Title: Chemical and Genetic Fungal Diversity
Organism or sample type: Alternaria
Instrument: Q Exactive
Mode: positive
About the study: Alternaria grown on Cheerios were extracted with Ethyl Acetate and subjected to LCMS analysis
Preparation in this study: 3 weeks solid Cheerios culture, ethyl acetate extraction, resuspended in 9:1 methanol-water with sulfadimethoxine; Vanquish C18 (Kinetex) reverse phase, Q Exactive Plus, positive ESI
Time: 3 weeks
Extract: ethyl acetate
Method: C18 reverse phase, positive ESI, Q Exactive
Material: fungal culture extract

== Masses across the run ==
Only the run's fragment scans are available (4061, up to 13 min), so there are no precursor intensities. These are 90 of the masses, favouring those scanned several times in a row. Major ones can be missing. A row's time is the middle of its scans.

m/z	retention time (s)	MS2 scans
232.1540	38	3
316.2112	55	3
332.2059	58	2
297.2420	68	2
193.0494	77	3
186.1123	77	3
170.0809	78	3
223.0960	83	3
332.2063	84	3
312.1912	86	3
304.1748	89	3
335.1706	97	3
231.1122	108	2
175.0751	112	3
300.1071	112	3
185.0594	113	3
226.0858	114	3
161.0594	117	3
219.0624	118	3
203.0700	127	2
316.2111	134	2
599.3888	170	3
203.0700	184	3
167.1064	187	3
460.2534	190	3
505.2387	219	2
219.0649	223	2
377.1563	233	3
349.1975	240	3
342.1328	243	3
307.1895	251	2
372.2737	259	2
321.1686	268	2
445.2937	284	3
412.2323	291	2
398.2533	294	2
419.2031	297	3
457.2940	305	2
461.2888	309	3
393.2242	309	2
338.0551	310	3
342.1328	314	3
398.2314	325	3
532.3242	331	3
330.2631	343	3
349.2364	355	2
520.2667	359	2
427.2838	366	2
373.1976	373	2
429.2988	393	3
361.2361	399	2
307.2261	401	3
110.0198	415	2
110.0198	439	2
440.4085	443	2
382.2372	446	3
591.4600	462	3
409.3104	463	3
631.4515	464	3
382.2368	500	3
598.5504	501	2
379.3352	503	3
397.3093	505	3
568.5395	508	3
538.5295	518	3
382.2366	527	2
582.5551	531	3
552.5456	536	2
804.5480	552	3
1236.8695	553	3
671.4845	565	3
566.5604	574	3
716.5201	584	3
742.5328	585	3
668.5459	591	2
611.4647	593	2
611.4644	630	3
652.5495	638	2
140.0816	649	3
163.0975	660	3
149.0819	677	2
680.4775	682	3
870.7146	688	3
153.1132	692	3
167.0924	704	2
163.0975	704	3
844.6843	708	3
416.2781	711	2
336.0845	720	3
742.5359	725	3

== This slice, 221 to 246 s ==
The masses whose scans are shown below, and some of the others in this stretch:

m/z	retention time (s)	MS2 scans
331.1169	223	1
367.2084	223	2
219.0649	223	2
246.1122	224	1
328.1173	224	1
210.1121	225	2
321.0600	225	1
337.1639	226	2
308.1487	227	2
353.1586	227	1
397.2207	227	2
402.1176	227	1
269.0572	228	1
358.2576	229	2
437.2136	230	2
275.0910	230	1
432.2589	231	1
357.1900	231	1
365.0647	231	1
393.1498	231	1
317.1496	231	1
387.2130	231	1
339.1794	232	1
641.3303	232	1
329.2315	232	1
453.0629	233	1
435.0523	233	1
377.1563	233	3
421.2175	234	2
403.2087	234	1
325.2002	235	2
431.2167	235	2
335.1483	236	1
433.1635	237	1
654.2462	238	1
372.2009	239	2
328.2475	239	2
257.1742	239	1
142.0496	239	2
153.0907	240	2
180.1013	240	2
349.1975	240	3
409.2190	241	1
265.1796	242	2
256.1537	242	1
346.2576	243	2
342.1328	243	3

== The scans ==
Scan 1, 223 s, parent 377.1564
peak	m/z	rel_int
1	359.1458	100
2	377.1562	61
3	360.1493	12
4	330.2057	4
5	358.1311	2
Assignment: C18H26NaO7+; most likely C18H26O7 as [M+Na]+. No structure assigned.
Peak formulas, by exact mass: m/z 359.1458 C18H24NaO6+ loss of H2O; m/z 377.1562 C18H26NaO7+ precursor

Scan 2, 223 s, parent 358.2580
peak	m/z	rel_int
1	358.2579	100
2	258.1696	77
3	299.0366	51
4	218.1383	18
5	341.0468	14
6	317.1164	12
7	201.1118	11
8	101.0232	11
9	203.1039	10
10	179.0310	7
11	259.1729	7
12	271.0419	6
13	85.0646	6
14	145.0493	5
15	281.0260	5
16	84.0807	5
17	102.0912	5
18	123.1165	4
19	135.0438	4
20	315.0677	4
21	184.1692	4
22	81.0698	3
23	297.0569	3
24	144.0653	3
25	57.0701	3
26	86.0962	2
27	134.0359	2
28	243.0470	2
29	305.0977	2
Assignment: C19H36NO5+; most likely C19H35NO5 as [M+H]+. No structure assigned.
Peak formulas, by exact mass: m/z 81.0698 C6H9+; m/z 84.0807 C5H10N+; m/z 85.0646 C5H9O+; m/z 101.0232 C4H5O3+; m/z 102.0912 C5H12NO+; m/z 123.1165 C9H15+; m/z 135.0438 C8H7O2+; m/z 144.0653 C6H10NO3+; m/z 145.0493 C6H9O4+; m/z 184.1692 C11H22NO+ loss of C8H14O4; m/z 201.1118 C10H17O4+ loss of C9H19NO; m/z 218.1383 C10H20NO4+ loss of C9H16O; m/z 258.1696 C13H24NO4+ loss of C6H12O; m/z 358.2579 C19H36NO5+ precursor
Ranked candidates for C19H35NO5 [M+H]+: CCCCOC(=O)CCC(=O)OCCN1C(C)(C)CC(O)CC1(C)C (in silico) 20%; CC(C)COC(=O)CCC(=O)OCCN1C(C)(C)CC(O)CC1(C)C (in silico) 3%; something else 77%

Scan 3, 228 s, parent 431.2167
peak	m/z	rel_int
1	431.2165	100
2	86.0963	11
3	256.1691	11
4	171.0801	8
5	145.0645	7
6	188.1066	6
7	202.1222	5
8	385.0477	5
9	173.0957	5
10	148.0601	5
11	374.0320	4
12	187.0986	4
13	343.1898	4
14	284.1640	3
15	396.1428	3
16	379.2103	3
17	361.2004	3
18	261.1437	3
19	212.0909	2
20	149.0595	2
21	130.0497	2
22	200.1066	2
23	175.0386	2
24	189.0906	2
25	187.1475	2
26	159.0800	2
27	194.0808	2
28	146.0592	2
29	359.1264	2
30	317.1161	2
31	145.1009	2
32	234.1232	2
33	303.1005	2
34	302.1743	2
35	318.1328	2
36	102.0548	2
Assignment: Neutral losses: C5H7NO3 to 302.1743. Tentative formulas, best first: C23H31N2O6+ 0.88. Top candidate: [M+H]+ of C23H30N2O6. If C23H31N2O6+: assigned ions: 361.2004 C21H29O5+, 343.1898 C21H27O4+, 318.1328 C17H20NO5+, 317.1161 C21H17O3+, 303.1005 C20H15O3+, 302.1743 C18H24NO3+, 284.1640 C18H22NO2+, 261.1437 C11H21N2O5+, 256.1691 C17H22NO+, 212.0909 C10H14NO4+, 202.1222 C13H16NO+, 200.1066 C13H14NO+, 194.0808 C10H12NO3+, 189.0906 C12H13O2+, 188.1066 C12H14NO+, 187.1475 C14H19+, 175.0386 C10H7O3+, 173.0957 C12H13O+, 171.0801 C12H11O+, 159.0800 C11H11O+, 149.0595 C9H9O2+, 148.0601 C5H10NO4+, 146.0592 C9H8NO+, 145.1009 C11H13+, 145.0645 C10H9O+, 130.0497 C5H8NO3+, 102.0548 C4H8NO2+, 86.0963 C5H12N+. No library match.

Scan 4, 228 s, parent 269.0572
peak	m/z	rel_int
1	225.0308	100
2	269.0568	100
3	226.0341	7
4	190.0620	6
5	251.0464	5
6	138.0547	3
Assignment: C13H14ClO4+; most likely C13H13ClO4 as [M+H]+. No structure assigned.
Peak formulas, by exact mass: m/z 225.0308 C11H10ClO3+ loss of C2H4O; m/z 251.0464 C13H12ClO3+ loss of H2O; m/z 269.0568 C13H14ClO4+ precursor
Ranked candidates for C13H13ClO4 [M+H]+: Cc1cc(O)c2c(=O)cc(CC(C)O)oc2c1Cl 21%; Cc1cc(O)c(Cl)c2oc(CC(C)O)cc(=O)c12 (in silico) 3%; something else 76%

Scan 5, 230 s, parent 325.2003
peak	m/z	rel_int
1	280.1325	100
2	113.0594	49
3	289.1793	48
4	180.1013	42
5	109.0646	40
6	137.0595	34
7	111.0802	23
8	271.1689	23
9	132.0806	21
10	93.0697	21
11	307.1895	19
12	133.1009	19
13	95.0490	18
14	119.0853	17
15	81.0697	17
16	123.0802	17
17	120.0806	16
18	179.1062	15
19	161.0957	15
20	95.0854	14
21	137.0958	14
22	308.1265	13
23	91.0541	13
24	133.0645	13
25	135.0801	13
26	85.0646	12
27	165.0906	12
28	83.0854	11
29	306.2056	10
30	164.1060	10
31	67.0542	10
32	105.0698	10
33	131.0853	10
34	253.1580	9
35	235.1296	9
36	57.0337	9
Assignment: Neutral losses: H2O to 307.1895, 2 H2O to 289.1793, 3 H2O to 271.1689. Low-mass fragments fit 137.0958 C9H13O+, 137.0595 C8H9O2+, 135.0801 C9H11O+, 133.1009 C10H13+, 132.0806 C9H10N+, 131.0853 C10H11+, 123.0802 C8H11O+, 120.0806 C8H10N+, 119.0853 C9H11+, 113.0594 C6H9O2+, 111.0802 C7H11O+, 109.0646 C7H9O+, 105.0698 C8H9+, 95.0854 C7H11+, 95.0490 C6H7O+, 93.0697 C7H9+, 91.0541 C7H7+, 85.0646 C5H9O+, 83.0854 C6H11+, 81.0697 C6H9+, 67.0542 C5H7+, 57.0337 C3H5O+. Formula: undetermined. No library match.

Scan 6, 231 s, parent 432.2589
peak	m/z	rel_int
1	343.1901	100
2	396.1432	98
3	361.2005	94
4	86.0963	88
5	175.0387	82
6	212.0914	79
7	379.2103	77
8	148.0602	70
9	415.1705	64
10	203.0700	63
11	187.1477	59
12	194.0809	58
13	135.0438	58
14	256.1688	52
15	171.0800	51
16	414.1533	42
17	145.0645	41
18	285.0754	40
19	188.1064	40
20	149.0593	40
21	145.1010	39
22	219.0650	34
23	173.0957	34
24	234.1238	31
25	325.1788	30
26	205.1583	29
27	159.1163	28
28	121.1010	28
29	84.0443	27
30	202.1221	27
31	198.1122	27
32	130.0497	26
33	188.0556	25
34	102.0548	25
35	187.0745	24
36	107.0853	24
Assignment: Tentative composition C21H38NO8+. Another ion of the same compound would help confirm this.
Peak formulas, by exact mass: m/z 84.0443 C4H6NO+; m/z 86.0963 C5H12N+; m/z 102.0548 C4H8NO2+; m/z 107.0853 C8H11+; m/z 130.0497 C5H8NO3+; m/z 135.0438 C8H7O2+; m/z 145.0645 C10H9O+; m/z 145.1010 C11H13+; m/z 148.0602 C5H10NO4+; m/z 149.0593 C9H9O2+; m/z 159.1163 C12H15+; m/z 171.0800 C12H11O+; m/z 173.0957 C12H13O+; m/z 175.0387 C10H7O3+; m/z 187.0745 C12H11O2+; m/z 187.1477 C14H19+; m/z 188.0556 C7H10NO5+; m/z 188.1064 C12H14NO+; m/z 194.0809 C10H12NO3+; m/z 198.1122 C10H16NO3+; m/z 202.1221 C13H16NO+; m/z 203.0700 C12H11O3+; m/z 205.1583 C14H21O+; m/z 212.0914 C10H14NO4+; m/z 219.0650 C12H11O4+; m/z 234.1238 C14H18O3+•; m/z 343.1901 C21H27O4+; m/z 361.2005 C21H29O5+; m/z 379.2103 C21H31O6+ loss of 2 H2O + NH3

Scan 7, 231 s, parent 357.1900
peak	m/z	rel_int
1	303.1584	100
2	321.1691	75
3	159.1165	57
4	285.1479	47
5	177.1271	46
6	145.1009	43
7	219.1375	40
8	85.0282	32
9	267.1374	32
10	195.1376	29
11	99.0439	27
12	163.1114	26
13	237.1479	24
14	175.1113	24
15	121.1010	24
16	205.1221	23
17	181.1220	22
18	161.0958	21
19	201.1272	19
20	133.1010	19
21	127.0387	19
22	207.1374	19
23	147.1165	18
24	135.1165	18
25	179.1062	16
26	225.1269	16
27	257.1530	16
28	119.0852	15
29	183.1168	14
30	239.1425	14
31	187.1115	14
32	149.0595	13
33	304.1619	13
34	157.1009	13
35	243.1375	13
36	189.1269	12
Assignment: C18H29O7+; most likely C18H28O7 as [M+H]+. No structure assigned.
Peak formulas, by exact mass: m/z 85.0282 C4H5O2+; m/z 99.0439 C5H7O2+; m/z 119.0852 C9H11+; m/z 127.0387 C6H7O3+; m/z 133.1010 C10H13+; m/z 135.1165 C10H15+; m/z 145.1009 C11H13+; m/z 147.1165 C11H15+; m/z 149.0595 C9H9O2+; m/z 157.1009 C12H13+; m/z 159.1165 C12H15+ loss of C6H14O7; m/z 161.0958 C11H13O+ loss of C7H16O6; m/z 163.1114 C11H15O+ loss of C7H14O6; m/z 175.1113 C12H15O+ loss of C6H14O6; m/z 177.1271 C12H17O+ loss of C6H12O6; m/z 179.1062 C11H15O2+ loss of C7H14O5; m/z 181.1220 C11H17O2+ loss of C7H12O5; m/z 183.1168 C14H15+; m/z 187.1115 C13H15O+; m/z 189.1269 C13H17O+ loss of C5H12O6; m/z 195.1376 C12H19O2+ loss of C6H10O5; m/z 205.1221 C13H17O2+ loss of C5H12O5; m/z 207.1374 C13H19O2+ loss of C5H10O5; m/z 219.1375 C14H19O2+ loss of C4H10O5; m/z 225.1269 C16H17O+; m/z 237.1479 C14H21O3+ loss of C4H8O4; m/z 239.1425 C17H19O+; m/z 243.1375 C16H19O2+; m/z 257.1530 C17H21O2+; m/z 267.1374 C18H19O2+; m/z 285.1479 C18H21O3+; m/z 303.1584 C18H23O4+ loss of 3 H2O; m/z 321.1691 C18H25O5+ loss of 2 H2O

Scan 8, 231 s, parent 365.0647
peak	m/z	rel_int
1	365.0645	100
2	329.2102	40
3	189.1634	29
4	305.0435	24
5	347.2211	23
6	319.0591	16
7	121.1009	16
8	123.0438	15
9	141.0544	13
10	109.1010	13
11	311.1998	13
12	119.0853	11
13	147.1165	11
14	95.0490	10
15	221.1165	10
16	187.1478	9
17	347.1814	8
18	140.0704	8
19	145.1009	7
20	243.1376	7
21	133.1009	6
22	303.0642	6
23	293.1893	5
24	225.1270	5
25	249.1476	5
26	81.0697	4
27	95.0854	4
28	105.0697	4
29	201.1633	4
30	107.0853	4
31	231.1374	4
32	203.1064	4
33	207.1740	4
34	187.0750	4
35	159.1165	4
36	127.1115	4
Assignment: C20H13O7+; most likely C20H12O7 as [M+H]+. No structure assigned.

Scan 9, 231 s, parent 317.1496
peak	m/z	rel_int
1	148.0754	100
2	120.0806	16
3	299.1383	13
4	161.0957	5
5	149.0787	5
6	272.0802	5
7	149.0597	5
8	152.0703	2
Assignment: Tentative composition C17H21N2O4+.
Peak formulas, by exact mass: m/z 120.0806 C8H10N+ loss of C9H11NO4; m/z 148.0754 C9H10NO+ loss of C8H11NO3; m/z 149.0597 C9H9O2+ loss of C8H12N2O2; m/z 161.0957 C11H13O+ loss of C6H8N2O3; m/z 299.1383 C17H19N2O3+ loss of H2O

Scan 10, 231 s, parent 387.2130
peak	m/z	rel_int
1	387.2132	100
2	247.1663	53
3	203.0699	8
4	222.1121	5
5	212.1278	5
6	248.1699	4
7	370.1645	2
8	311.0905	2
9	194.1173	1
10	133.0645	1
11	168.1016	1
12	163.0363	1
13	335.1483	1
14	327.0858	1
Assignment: C21H32NaO5+; most likely C21H32O5 as [M+Na]+. No structure assigned. This scan alone may not settle the call.
Peak formulas, by exact mass: m/z 203.0699 C12H11O3+; m/z 247.1663 C14H24NaO2+ loss of C7H8O3; m/z 387.2132 C21H32NaO5+ precursor

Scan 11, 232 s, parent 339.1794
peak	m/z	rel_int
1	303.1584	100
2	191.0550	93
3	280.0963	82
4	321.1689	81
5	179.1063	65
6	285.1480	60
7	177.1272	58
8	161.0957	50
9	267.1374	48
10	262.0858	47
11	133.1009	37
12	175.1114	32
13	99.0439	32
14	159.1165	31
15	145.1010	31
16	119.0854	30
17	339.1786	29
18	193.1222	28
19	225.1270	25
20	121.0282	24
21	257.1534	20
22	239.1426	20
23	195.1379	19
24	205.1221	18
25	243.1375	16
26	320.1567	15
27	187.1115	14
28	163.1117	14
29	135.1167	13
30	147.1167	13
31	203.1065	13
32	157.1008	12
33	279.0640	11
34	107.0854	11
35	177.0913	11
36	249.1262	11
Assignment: Appears at about the same time as scan 7, and together they fit one molecule, C18H28O7, as [M+H]+ there and [M+H-H2O]+ here. So this ion is probably C18H27O6+.
Peak formulas, by exact mass: m/z 99.0439 C5H7O2+; m/z 107.0854 C8H11+; m/z 119.0854 C9H11+; m/z 121.0282 C7H5O2+; m/z 133.1009 C10H13+; m/z 135.1167 C10H15+; m/z 145.1010 C11H13+ loss of C7H14O6; m/z 147.1167 C11H15+ loss of C7H12O6; m/z 157.1008 C12H13+ loss of C6H14O6; m/z 159.1165 C12H15+ loss of C6H12O6; m/z 161.0957 C11H13O+ loss of C7H14O5; m/z 163.1117 C11H15O+ loss of C7H12O5; m/z 175.1114 C12H15O+ loss of C6H12O5; m/z 177.0913 C11H13O2+ loss of C7H14O4; m/z 177.1272 C12H17O+ loss of C6H10O5; m/z 179.1063 C11H15O2+ loss of C7H12O4; m/z 187.1115 C13H15O+ loss of C5H12O5; m/z 191.0550 C7H11O6+ loss of C11H16; m/z 193.1222 C12H17O2+ loss of C6H10O4; m/z 195.1379 C12H19O2+ loss of C6H8O4; m/z 203.1065 C13H15O2+ loss of C5H12O4; m/z 205.1221 C13H17O2+ loss of C5H10O4; m/z 225.1270 C16H17O+; m/z 239.1426 C17H19O+; m/z 243.1375 C16H19O2+; m/z 249.1262 C18H17O+; m/z 257.1534 C17H21O2+; m/z 267.1374 C18H19O2+; m/z 285.1480 C18H21O3+ loss of 3 H2O; m/z 303.1584 C18H23O4+ loss of 2 H2O; m/z 321.1689 C18H25O5+ loss of H2O; m/z 339.1786 C18H27O6+ precursor

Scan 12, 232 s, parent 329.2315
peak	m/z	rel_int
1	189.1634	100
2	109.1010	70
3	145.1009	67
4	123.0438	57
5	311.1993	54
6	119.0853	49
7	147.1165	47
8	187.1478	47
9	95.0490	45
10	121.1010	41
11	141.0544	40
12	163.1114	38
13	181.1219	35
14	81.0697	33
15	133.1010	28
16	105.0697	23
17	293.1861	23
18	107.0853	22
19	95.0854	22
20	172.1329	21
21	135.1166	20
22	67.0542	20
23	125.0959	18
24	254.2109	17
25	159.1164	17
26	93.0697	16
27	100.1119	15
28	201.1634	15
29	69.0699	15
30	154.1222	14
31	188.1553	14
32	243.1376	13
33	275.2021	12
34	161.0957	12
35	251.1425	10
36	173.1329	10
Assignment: Tentative composition C18H33O5+. This scan alone may not settle the call.
Peak formulas, by exact mass: m/z 67.0542 C5H7+; m/z 69.0699 C5H9+; m/z 81.0697 C6H9+; m/z 93.0697 C7H9+; m/z 95.0490 C6H7O+; m/z 95.0854 C7H11+; m/z 105.0697 C8H9+; m/z 107.0853 C8H11+; m/z 109.1010 C8H13+; m/z 119.0853 C9H11+; m/z 123.0438 C7H7O2+; m/z 125.0959 C8H13O+; m/z 133.1010 C10H13+; m/z 135.1166 C10H15+ loss of C8H18O5; m/z 141.0544 C7H9O3+ loss of C11H24O2; m/z 145.1009 C11H13+; m/z 147.1165 C11H15+; m/z 159.1164 C12H15+; m/z 161.0957 C11H13O+; m/z 163.1114 C11H15O+; m/z 173.1329 C13H17+; m/z 181.1219 C11H17O2+ loss of C7H16O3; m/z 201.1634 C15H21+

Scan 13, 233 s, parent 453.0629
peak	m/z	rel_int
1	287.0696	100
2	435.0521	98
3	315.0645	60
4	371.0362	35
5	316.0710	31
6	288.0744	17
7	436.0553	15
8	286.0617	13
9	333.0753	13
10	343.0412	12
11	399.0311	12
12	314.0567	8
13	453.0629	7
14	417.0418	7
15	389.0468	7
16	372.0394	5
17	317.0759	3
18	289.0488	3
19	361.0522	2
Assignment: C23H17O8S+; most likely C23H16O8S as [M+H]+. No structure assigned.
Peak formulas, by exact mass: m/z 286.0617 C19H10O3+•; m/z 287.0696 C19H11O3+ loss of C4H6O5S; m/z 315.0645 C20H11O4+ loss of C3H6O4S; m/z 333.0753 C20H13O5+ loss of C3H4O3S; m/z 343.0412 C21H11O3S+ loss of C2H6O5; m/z 389.0468 C22H13O5S+ loss of CH2O2 + H2O; m/z 417.0418 C23H13O6S+ loss of 2 H2O; m/z 435.0521 C23H15O7S+ loss of H2O; m/z 453.0629 C23H17O8S+ precursor

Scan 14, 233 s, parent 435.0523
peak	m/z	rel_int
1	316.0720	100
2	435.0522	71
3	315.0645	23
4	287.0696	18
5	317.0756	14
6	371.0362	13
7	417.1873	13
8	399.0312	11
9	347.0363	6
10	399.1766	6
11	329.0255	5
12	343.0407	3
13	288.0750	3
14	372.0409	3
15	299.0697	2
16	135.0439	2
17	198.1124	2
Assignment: Appears at about the same time as scan 13, and together they fit one molecule, C23H16O8S, as [M+H]+ there and [M+H-H2O]+ here. That would make the ion C23H15O7S+.
Peak formulas, by exact mass: m/z 287.0696 C19H11O3+ loss of C4H4O4S; m/z 315.0645 C20H11O4+ loss of C3H4O3S; m/z 316.0720 C20H12O4+•; m/z 347.0363 C20H11O4S+ loss of C3H4O3; m/z 435.0522 C23H15O7S+ precursor

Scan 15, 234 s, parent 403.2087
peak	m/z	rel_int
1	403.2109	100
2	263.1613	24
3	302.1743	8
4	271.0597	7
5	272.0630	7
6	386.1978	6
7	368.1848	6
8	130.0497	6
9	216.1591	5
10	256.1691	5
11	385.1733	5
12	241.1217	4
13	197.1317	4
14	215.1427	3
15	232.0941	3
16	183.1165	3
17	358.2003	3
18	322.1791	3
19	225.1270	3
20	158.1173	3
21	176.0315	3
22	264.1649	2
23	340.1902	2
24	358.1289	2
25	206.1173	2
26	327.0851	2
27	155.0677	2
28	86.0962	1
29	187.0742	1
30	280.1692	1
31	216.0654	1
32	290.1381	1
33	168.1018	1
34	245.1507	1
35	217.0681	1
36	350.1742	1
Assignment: Low-mass fragments fit 168.1018 C9H14NO2+, 158.1173 C8H16NO2+, 130.0497 C5H8NO3+, 86.0962 C5H12N+. Formula: undetermined. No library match.

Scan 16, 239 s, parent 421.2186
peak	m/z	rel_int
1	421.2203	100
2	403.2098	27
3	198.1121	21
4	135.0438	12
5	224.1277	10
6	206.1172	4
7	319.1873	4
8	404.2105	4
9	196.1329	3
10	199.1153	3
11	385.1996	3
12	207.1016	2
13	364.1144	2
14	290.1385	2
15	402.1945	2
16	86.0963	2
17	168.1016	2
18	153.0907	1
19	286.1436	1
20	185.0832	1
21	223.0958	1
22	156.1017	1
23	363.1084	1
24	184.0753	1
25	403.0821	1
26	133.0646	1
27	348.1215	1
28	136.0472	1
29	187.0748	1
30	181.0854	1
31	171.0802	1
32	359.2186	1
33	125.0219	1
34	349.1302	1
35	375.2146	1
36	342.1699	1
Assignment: Tentative composition C21H34NaO7+. This scan alone may not settle the call.

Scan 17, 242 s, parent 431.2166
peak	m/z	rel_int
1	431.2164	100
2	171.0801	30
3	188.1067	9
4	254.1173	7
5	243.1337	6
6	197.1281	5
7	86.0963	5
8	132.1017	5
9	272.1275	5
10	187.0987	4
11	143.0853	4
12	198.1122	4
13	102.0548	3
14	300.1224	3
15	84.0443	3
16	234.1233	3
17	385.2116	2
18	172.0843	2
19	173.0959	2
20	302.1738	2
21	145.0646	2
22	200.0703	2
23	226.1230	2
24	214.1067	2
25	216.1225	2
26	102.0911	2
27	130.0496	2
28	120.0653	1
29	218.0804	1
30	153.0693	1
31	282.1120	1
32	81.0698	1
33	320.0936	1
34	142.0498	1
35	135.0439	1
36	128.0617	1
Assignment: Tentative composition C23H31N2O6+.
Peak formulas, by exact mass: m/z 81.0698 C6H9+; m/z 84.0443 C4H6NO+; m/z 86.0963 C5H12N+; m/z 102.0548 C4H8NO2+; m/z 102.0911 C5H12NO+; m/z 120.0653 C4H10NO3+; m/z 130.0496 C5H8NO3+; m/z 132.1017 C6H14NO2+; m/z 142.0498 C6H8NO3+; m/z 143.0853 C11H11+; m/z 145.0646 C10H9O+; m/z 153.0693 C12H9+; m/z 171.0801 C12H11O+; m/z 173.0959 C12H13O+; m/z 187.0987 C12H13NO+•; m/z 188.1067 C12H14NO+; m/z 197.1281 C10H17N2O2+; m/z 198.1122 C10H16NO3+; m/z 200.0703 C12H10NO2+; m/z 214.1067 C10H16NO4+; m/z 216.1225 C10H18NO4+; m/z 218.0804 C12H12NO3+; m/z 226.1230 C15H16NO+; m/z 243.1337 C11H19N2O4+ loss of C12H12O2; m/z 254.1173 C16H16NO2+ loss of C7H15NO4; m/z 272.1275 C16H18NO3+ loss of C7H13NO3; m/z 282.1120 C17H16NO3+ loss of C6H15NO3; m/z 300.1224 C17H18NO4+ loss of C6H13NO2; m/z 302.1738 C18H24NO3+ loss of C5H7NO3; m/z 385.2116 C22H29N2O4+ loss of CH2O2; m/z 431.2164 C23H31N2O6+ precursor

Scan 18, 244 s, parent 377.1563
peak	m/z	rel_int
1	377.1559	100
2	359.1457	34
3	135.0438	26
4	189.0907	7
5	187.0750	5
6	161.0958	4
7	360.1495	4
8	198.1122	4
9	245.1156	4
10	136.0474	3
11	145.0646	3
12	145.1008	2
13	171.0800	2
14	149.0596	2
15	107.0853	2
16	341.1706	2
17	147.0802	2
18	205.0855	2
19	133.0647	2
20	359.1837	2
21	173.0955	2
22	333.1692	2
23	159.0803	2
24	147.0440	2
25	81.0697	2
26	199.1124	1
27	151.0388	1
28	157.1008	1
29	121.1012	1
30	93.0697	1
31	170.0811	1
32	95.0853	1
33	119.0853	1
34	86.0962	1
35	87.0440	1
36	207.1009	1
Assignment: Tentative composition C18H26NaO7+.
Peak formulas, by exact mass: m/z 81.0697 C6H9+; m/z 107.0853 C8H11+; m/z 133.0647 C9H9O+; m/z 135.0438 C8H7O2+; m/z 145.0646 C10H9O+; m/z 145.1008 C11H13+; m/z 147.0440 C9H7O2+; m/z 147.0802 C10H11O+; m/z 149.0596 C9H9O2+; m/z 151.0388 C8H7O3+; m/z 157.1008 C12H13+; m/z 159.0803 C11H11O+; m/z 161.0958 C11H13O+; m/z 171.0800 C12H11O+; m/z 173.0955 C12H13O+; m/z 187.0750 C12H11O2+; m/z 189.0907 C12H13O2+ loss of C6H13NaO5; m/z 205.0855 C12H13O3+ loss of C6H13NaO4; m/z 359.1457 C18H24NaO6+ loss of H2O; m/z 377.1559 C18H26NaO7+ precursor

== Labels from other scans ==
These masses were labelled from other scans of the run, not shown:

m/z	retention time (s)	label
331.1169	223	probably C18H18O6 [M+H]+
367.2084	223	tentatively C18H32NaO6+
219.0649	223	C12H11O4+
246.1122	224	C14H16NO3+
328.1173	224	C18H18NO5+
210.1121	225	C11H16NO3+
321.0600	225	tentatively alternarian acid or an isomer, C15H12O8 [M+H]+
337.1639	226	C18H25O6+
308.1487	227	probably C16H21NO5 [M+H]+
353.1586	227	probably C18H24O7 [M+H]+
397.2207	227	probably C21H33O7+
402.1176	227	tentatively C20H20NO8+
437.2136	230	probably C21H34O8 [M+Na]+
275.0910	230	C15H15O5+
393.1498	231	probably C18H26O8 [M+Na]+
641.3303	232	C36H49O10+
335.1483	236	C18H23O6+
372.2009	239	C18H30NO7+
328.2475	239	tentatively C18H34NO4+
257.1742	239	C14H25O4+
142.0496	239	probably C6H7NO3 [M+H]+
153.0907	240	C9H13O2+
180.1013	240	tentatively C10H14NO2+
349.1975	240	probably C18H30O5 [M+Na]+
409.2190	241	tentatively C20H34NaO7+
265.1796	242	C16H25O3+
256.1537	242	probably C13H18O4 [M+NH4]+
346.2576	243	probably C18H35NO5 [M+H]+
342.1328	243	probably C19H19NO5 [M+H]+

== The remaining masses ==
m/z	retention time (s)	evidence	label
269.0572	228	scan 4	probably C13H13ClO4 [M+H]+
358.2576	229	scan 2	probably C19H35NO5 [M+H]+
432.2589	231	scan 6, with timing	probably [M+NH4]+ of the molecule that gives 437.2136 (C21H34O8)
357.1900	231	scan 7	probably C18H28O7 [M+H]+
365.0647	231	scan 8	probably C20H12O7 [M+H]+
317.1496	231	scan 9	tentatively C17H21N2O4+
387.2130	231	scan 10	probably C21H32O5 [M+Na]+
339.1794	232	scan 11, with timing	probably [M+H-H2O]+ of the molecule that gives 357.1900 (C18H28O7)
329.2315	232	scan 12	tentatively C18H33O5+
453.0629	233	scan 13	probably C23H16O8S [M+H]+
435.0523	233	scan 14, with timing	probably [M+H-H2O]+ of the molecule that gives 453.0629 (C23H16O8S)
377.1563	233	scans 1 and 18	probably C18H26O7 [M+Na]+
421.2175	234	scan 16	tentatively C21H34NaO7+
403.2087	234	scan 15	no label
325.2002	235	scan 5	no label
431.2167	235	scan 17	tentatively C23H31N2O6+
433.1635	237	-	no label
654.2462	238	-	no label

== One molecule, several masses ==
- At 230 s, 2 masses probably come from one molecule, C21H34O8: 437.2136 [M+Na]+ and 432.2589 [M+NH4]+.
- At 231 s, 2 masses probably come from one molecule, C18H28O7: 357.1900 [M+H]+ and 339.1794 [M+H-H2O]+.
- At 233 s, 2 masses probably come from one molecule, C23H16O8S: 453.0629 [M+H]+ and 435.0523 [M+H-H2O]+.